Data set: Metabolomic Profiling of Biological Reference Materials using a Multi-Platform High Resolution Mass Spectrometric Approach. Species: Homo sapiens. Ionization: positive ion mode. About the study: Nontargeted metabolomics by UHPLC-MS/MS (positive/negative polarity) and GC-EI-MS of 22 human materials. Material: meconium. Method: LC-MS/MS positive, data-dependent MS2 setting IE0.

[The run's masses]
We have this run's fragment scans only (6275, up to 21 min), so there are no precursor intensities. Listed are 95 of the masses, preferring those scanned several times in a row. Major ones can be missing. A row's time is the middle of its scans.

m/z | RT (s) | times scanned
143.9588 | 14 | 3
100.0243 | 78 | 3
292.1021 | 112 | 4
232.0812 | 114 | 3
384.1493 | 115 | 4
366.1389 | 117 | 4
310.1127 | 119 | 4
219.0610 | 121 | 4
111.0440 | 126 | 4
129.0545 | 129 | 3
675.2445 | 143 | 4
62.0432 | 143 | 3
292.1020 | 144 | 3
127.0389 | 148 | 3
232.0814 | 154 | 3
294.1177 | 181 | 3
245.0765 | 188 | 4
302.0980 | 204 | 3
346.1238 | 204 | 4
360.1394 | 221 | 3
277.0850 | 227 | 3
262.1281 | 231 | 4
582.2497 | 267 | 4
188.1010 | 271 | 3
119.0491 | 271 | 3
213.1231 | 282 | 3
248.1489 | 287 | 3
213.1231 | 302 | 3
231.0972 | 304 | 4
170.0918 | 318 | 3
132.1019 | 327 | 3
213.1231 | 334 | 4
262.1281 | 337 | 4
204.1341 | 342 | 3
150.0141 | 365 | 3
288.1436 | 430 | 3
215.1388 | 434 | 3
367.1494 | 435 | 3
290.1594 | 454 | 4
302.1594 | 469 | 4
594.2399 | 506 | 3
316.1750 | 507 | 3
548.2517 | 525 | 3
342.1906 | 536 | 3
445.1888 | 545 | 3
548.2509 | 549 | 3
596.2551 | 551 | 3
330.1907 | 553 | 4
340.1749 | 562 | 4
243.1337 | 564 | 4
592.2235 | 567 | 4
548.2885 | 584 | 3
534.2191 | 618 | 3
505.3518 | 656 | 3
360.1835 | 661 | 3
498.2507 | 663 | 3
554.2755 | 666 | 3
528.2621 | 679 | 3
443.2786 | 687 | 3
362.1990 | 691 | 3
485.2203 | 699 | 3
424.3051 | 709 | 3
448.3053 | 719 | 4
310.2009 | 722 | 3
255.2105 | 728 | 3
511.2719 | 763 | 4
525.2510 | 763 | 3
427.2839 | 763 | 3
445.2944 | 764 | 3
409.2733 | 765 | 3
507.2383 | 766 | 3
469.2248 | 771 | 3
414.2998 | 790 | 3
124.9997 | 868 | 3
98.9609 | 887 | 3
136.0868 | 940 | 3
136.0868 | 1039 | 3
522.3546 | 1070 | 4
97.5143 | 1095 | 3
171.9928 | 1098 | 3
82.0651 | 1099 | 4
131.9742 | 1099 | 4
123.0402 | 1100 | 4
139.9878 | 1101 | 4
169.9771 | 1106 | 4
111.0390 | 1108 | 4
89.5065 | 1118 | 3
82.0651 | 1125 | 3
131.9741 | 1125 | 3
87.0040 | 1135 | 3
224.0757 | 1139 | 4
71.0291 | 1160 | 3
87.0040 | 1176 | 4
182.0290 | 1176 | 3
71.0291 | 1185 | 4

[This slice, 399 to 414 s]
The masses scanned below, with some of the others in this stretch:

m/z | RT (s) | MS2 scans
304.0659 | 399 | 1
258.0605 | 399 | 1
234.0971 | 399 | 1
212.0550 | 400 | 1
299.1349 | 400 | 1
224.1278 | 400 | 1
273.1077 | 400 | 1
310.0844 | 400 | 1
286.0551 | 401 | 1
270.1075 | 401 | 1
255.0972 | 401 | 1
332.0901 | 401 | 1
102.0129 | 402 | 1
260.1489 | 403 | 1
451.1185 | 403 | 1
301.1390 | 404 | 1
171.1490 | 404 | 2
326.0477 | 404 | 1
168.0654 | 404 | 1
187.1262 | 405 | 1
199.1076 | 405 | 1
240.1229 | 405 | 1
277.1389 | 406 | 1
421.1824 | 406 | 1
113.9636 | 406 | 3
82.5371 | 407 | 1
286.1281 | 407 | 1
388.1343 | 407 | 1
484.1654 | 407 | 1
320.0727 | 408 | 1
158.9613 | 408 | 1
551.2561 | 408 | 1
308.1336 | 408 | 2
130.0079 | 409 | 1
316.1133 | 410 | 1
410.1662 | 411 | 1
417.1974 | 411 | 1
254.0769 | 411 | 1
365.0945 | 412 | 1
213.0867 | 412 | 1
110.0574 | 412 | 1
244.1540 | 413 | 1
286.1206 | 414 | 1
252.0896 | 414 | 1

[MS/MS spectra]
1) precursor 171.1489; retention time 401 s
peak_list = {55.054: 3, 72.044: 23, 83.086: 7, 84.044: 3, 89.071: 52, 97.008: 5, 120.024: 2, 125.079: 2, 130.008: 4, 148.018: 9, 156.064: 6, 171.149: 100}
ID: C9H19N2O+; most likely C9H18N2O as [M+H]+. No structure assigned. Estimated probability 0.92.
Peak assignments: 171.149: C9H19N2O+ precursor; 89.071: C3H9N2O+ (loss of C6H10); 84.044: C4H6NO+ (loss of C5H13N); 83.086: C6H11+ (loss of C3H8N2O); 72.044: C3H6NO+ (loss of C6H13N); 55.054: C4H7+
Possible structures for C9H18N2O [M+H]+ (probability): 3-Cyclohexyl-1,1-dimethylurea, CN(C)C(=O)NC1CCCCC1, p=0.37; not listed, p=0.63

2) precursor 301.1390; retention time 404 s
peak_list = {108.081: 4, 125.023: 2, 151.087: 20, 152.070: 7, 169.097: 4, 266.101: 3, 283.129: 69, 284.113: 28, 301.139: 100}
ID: C13H21N2O6+; most likely C13H20N2O6 as [M+H]+. No structure assigned. Estimated probability 0.77.
Peak assignments: 301.139: C13H21N2O6+ precursor; 284.113: C13H18NO6+ (loss of NH3); 283.129: C13H19N2O5+ (loss of H2O); 169.097: C8H13N2O2+; 152.070: C8H10NO2+; 151.087: C8H11N2O+; 108.081: C7H10N+

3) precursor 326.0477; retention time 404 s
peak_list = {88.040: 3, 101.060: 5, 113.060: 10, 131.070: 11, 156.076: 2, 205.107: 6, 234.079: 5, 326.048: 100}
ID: The ion is C11H13NNaO9+. Estimated probability 0.96. Likely class: Carboxylic acids and derivatives. This ion alone may not settle the call.
Peak assignments: 326.048: C11H13NNaO9+ precursor; 131.070: C6H11O3+; 113.060: C6H9O2+; 101.060: C5H9O2+; 88.040: C3H6NO2+

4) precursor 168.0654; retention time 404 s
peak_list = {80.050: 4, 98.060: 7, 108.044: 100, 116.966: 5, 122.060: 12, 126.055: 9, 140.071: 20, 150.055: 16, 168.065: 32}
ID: The ion is C8H10NO3+. Estimated probability 1.00.
Peak assignments: 168.065: C8H10NO3+ precursor; 150.055: C8H8NO2+ (loss of H2O); 140.071: C7H10NO2+ (loss of CO); 126.055: C6H8NO2+ (loss of C2H2O); 122.060: C7H8NO+ (loss of CH2O2); 108.044: C6H6NO+ (loss of C2H4O2); 98.060: C5H8NO+ (loss of C3H2O2)

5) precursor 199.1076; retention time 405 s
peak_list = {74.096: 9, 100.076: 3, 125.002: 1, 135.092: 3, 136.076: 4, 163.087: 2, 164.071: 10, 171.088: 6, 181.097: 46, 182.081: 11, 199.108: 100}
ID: The ion is C9H15N2O3+. Estimated probability 0.99.
Peak assignments: 199.108: C9H15N2O3+ precursor; 182.081: C9H12NO3+ (loss of NH3); 181.097: C9H13N2O2+ (loss of H2O); 164.071: C9H10NO2+ (loss of H2O + NH3); 163.087: C9H11N2O+ (loss of 2 H2O); 136.076: C8H10NO+ (loss of CH5NO2); 135.092: C8H11N2+ (loss of CH2O2 + H2O); 100.076: C5H10NO+ (loss of C4H5NO2); 74.096: C4H12N+

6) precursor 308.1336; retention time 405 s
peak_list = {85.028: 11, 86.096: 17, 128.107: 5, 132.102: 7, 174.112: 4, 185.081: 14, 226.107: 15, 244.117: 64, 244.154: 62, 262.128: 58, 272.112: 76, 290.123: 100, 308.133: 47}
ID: C12H22NO8+; most likely C12H21NO8 as [M+H]+. No structure assigned. Estimated probability 0.97. Likely class: Carboxylic acids and derivatives.
Peak assignments: 308.133: C12H22NO8+ precursor; 290.123: C12H20NO7+ (loss of H2O); 272.112: C12H18NO6+ (loss of 2 H2O); 262.128: C11H20NO6+ (loss of CH2O2); 244.117: C11H18NO5+ (loss of CH2O2 + H2O); 226.107: C11H16NO4+; 185.081: C9H13O4+; 174.112: C8H16NO3+; 132.102: C6H14NO2+; 128.107: C7H14NO+; 86.096: C5H12N+; 85.028: C4H5O2+

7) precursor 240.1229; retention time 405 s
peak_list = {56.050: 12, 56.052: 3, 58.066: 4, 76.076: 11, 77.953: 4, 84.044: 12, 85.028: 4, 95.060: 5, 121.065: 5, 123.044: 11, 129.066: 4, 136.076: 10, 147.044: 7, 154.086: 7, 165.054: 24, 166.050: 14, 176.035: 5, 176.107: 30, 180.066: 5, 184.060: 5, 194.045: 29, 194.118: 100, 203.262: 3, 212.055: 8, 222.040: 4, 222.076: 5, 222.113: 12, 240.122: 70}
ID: [M+H]+ of C12H17NO4; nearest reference CC(O)CNC(Cc1ccc(O)cc1)C(=O)O, or a close isomer.
Peak assignments: 240.122: C12H18NO4+ precursor; 222.113: C12H16NO3+ (loss of H2O); 194.118: C11H16NO2+ (loss of CH2O2); 176.107: C11H14NO+ (loss of CH2O2 + H2O); 165.054: C9H9O3+ (loss of C3H9NO); 147.044: C9H7O2+; 136.076: C8H10NO+; 123.044: C7H7O2+; 121.065: C8H9O+; 76.076: C3H10NO+; 58.066: C3H8N+

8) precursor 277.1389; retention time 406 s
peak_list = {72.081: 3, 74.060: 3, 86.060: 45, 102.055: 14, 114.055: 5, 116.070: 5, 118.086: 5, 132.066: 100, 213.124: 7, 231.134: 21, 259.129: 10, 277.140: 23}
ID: C11H21N2O6+; most likely C11H20N2O6 as [M+H]+. No structure assigned. Estimated probability 0.99.
Peak assignments: 277.140: C11H21N2O6+ precursor; 259.129: C11H19N2O5+ (loss of H2O); 231.134: C10H19N2O4+ (loss of CH2O2); 213.124: C10H17N2O3+ (loss of CH2O2 + H2O); 132.066: C5H10NO3+; 118.086: C5H12NO2+; 116.070: C5H10NO2+; 114.055: C5H8NO2+; 102.055: C4H8NO2+; 86.060: C4H8NO+

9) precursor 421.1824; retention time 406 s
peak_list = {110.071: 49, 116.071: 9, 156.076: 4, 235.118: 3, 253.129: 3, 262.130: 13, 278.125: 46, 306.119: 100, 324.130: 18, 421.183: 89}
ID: Level 3: related to the [M+H]+ ion of Pglu-his-pro, O=C1CCC(C(=O)NC(Cc2cnc[nH]2)C(=O)N2CCCC2C(=O)O)N1, with +C2H3NO (+57.0215 Da). That gives C18H24N6O6 ([M+H]+). The scaffold is a hypothesis.
Peak assignments: 421.183: C18H25N6O6+ precursor; 324.130: C13H18N5O5+ (loss of C5H7NO); 306.119: C13H16N5O4+; 278.125: C12H16N5O3+; 156.076: C6H10N3O2+; 116.071: C5H10NO2+; 110.071: C5H8N3+

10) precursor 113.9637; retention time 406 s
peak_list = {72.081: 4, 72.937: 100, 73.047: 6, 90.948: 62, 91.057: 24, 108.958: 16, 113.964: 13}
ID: Probably not a sample metabolite as such: iron adduct ion, FeC2H4NO+. Estimated probability 0.97.

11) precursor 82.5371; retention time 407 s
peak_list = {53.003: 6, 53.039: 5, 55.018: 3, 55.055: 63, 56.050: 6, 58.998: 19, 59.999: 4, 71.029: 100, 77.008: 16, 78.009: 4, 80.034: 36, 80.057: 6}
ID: Not annotated.

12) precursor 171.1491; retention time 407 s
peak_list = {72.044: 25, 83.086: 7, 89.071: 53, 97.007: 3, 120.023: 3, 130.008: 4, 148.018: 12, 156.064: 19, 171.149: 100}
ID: C9H19N2O+; most likely C9H18N2O as [M+H]+. No structure assigned. Estimated probability 0.91.
Peak assignments: 171.149: C9H19N2O+ precursor; 89.071: C3H9N2O+ (loss of C6H10); 83.086: C6H11+ (loss of C3H8N2O); 72.044: C3H6NO+ (loss of C6H13N)
Possible structures for C9H18N2O [M+H]+ (probability): 3-Cyclohexyl-1,1-dimethylurea, CN(C)C(=O)NC1CCCCC1, p=0.37; not listed, p=0.63

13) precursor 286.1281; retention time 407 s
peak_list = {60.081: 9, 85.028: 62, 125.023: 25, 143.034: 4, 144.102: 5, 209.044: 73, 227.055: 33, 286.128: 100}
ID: The ion is C13H20NO6+. Estimated probability 0.99.
Peak assignments: 286.128: C13H20NO6+ precursor; 227.055: C10H11O6+ (loss of C3H9N); 209.044: C10H9O5+; 144.102: C7H14NO2+; 143.034: C6H7O4+; 125.023: C6H5O3+; 85.028: C4H5O2+; 60.081: C3H10N+

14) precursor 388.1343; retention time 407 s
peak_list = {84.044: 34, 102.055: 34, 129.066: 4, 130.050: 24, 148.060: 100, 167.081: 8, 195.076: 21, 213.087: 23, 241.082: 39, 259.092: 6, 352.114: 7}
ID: C15H22N3O9+; most likely C15H21N3O9 as [M+H]+. No structure assigned. Estimated probability 0.92.
Peak assignments: 352.114: C15H18N3O7+ (loss of 2 H2O); 259.092: C10H15N2O6+; 241.082: C10H13N2O5+; 213.087: C9H13N2O4+; 195.076: C9H11N2O3+; 167.081: C8H11N2O2+; 148.060: C5H10NO4+; 130.050: C5H8NO3+; 129.066: C5H9N2O2+; 102.055: C4H8NO2+; 84.044: C4H6NO+
Possible structures (probability): O=C(O)CCC(NC(=O)C(CCC(=O)O)NC(=O)C1CCC(=O)N1)C(=O)O as [M+H]+ (in silico), p=0.15; H-Glu-Glu-Glu-OH, NC(CCC(=O)O)C(=O)NC(CCC(=O)O)C(=O)NC(CCC(=O)O)C(=O)O as [M+H-H2O]+, p=0.11; not listed, p=0.74

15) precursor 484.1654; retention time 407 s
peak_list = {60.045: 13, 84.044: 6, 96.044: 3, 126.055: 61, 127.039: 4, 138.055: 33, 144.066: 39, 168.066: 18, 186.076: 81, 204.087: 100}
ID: The ion is C18H30NO14+. Estimated probability 0.98. Likely class: Organooxygen compounds.
Peak assignments: 204.087: C8H14NO5+; 186.076: C8H12NO4+; 168.066: C8H10NO3+; 144.066: C6H10NO3+; 138.055: C7H8NO2+; 127.039: C6H7O3+; 126.055: C6H8NO2+; 84.044: C4H6NO+; 60.045: C2H6NO+

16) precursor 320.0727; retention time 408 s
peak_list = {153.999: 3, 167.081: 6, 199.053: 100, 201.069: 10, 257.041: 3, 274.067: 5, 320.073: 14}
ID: Candidate ion formulas, none certain: C11H18N3O4S2+, score 0.84. The first would be C11H17N3O4S2 as [M+H]+. Assuming C11H18N3O4S2+: fragment formulas: 274.067 C10H16N3O2S2+, 201.069 C8H13N2O2S+, 199.053 C8H11N2O2S+, 167.081 C8H11N2O2+.

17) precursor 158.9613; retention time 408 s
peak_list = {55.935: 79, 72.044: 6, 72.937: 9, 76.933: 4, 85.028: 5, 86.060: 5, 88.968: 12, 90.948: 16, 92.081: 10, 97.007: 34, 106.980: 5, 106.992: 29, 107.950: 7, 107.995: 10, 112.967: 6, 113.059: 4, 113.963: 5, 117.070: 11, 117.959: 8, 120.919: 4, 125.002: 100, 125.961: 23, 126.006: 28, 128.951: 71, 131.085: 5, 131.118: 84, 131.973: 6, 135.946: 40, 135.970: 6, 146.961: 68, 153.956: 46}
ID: Likely inorganic or metal-containing ion. Estimated probability 0.80.

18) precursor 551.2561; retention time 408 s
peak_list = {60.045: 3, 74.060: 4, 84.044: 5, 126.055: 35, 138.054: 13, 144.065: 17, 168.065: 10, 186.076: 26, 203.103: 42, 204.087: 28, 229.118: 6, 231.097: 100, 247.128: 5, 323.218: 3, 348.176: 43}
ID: C22H39N4O12+; most likely C22H38N4O12 as [M+H]+. No structure assigned. Estimated probability 0.99.
Peak assignments: 348.176: C14H26N3O7+; 247.128: C10H19N2O5+; 231.097: C9H15N2O5+; 229.118: C10H17N2O4+; 204.087: C8H14NO5+; 203.103: C8H15N2O4+; 186.076: C8H12NO4+; 168.065: C8H10NO3+; 144.065: C6H10NO3+; 138.054: C7H8NO2+; 126.055: C6H8NO2+; 84.044: C4H6NO+
Possible structures for C22H38N4O12 [M+H]+ (probability): CC(=O)NC1C(OC(C)C(N)C(=O)NC(CCC(=O)O)C(=O)NC(C(=O)O)C(C)C)OC(CO)C(O)C1O (in silico), p=0.11; not listed, p=0.89

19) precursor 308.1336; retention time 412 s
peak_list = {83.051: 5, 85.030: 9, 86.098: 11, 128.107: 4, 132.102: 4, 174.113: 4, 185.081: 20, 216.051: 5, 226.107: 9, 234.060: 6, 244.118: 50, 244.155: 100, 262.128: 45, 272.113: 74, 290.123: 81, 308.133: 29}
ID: C12H22NO8+; most likely C12H21NO8 as [M+H]+. No structure assigned. Estimated probability 0.97. Likely class: Carboxylic acids and derivatives.
Peak assignments: 308.133: C12H22NO8+ precursor; 290.123: C12H20NO7+ (loss of H2O); 272.113: C12H18NO6+ (loss of 2 H2O); 262.128: C11H20NO6+ (loss of CH2O2); 244.118: C11H18NO5+ (loss of CH2O2 + H2O); 234.060: C8H12NO7+ (loss of C4H10O); 226.107: C11H16NO4+; 185.081: C9H13O4+; 132.102: C6H14NO2+; 128.107: C7H14NO+

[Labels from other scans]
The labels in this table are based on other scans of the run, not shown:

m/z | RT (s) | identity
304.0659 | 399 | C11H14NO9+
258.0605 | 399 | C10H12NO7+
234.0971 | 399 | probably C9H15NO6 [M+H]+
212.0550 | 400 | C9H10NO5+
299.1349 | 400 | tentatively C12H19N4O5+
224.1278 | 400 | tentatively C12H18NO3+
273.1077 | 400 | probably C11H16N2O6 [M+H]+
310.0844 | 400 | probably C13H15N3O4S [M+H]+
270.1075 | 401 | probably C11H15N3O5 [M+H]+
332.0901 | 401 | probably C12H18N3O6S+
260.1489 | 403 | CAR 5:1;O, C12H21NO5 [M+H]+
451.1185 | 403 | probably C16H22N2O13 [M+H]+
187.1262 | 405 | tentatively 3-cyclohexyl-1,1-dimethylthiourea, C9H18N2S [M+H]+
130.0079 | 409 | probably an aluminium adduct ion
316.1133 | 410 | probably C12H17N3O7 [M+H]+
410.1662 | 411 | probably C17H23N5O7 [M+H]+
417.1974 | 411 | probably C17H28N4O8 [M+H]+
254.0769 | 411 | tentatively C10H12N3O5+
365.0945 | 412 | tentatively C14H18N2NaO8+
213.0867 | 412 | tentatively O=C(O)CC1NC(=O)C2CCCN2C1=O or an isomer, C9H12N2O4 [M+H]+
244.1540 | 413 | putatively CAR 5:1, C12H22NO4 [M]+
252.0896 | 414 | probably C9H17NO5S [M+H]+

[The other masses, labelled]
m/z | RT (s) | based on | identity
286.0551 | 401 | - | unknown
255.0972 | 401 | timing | probably [M+H-H2O]+ of the molecule that gives 273.1077 (C11H16N2O6)
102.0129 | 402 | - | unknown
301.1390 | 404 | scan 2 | probably C13H20N2O6 [M+H]+
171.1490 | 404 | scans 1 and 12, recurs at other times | probably C9H18N2O [M+H]+ (perhaps background, or a peak's tail)
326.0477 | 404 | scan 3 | probably C11H13NNaO9+
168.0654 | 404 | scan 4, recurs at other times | C8H10NO3+ (perhaps background, or a peak's tail)
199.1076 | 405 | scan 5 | C9H15N2O3+
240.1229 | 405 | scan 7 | tentatively CC(O)CNC(Cc1ccc(O)cc1)C(=O)O or an isomer, C12H17NO4 [M+H]+
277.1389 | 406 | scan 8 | probably C11H20N2O6 [M+H]+
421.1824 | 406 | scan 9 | probably C18H24N6O6 [M+H]+
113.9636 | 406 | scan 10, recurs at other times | probably an iron adduct ion (perhaps background, or a peak's tail)
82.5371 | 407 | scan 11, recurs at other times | unknown (perhaps background, or a peak's tail)
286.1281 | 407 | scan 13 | C13H20NO6+
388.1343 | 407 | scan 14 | probably C15H21N3O9 [M+H]+
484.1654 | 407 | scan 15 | C18H30NO14+
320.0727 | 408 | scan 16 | unknown
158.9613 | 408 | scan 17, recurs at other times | probably an inorganic or metal-containing ion (perhaps background, or a peak's tail)
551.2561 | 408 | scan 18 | probably C22H38N4O12 [M+H]+
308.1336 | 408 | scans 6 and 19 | probably C12H21NO8 [M+H]+
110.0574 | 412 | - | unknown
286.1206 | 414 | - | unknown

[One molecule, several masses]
- At 400 s, 2 masses probably come from one molecule, C11H16N2O6: 273.1077 [M+H]+ and 255.0972 [M+H-H2O]+.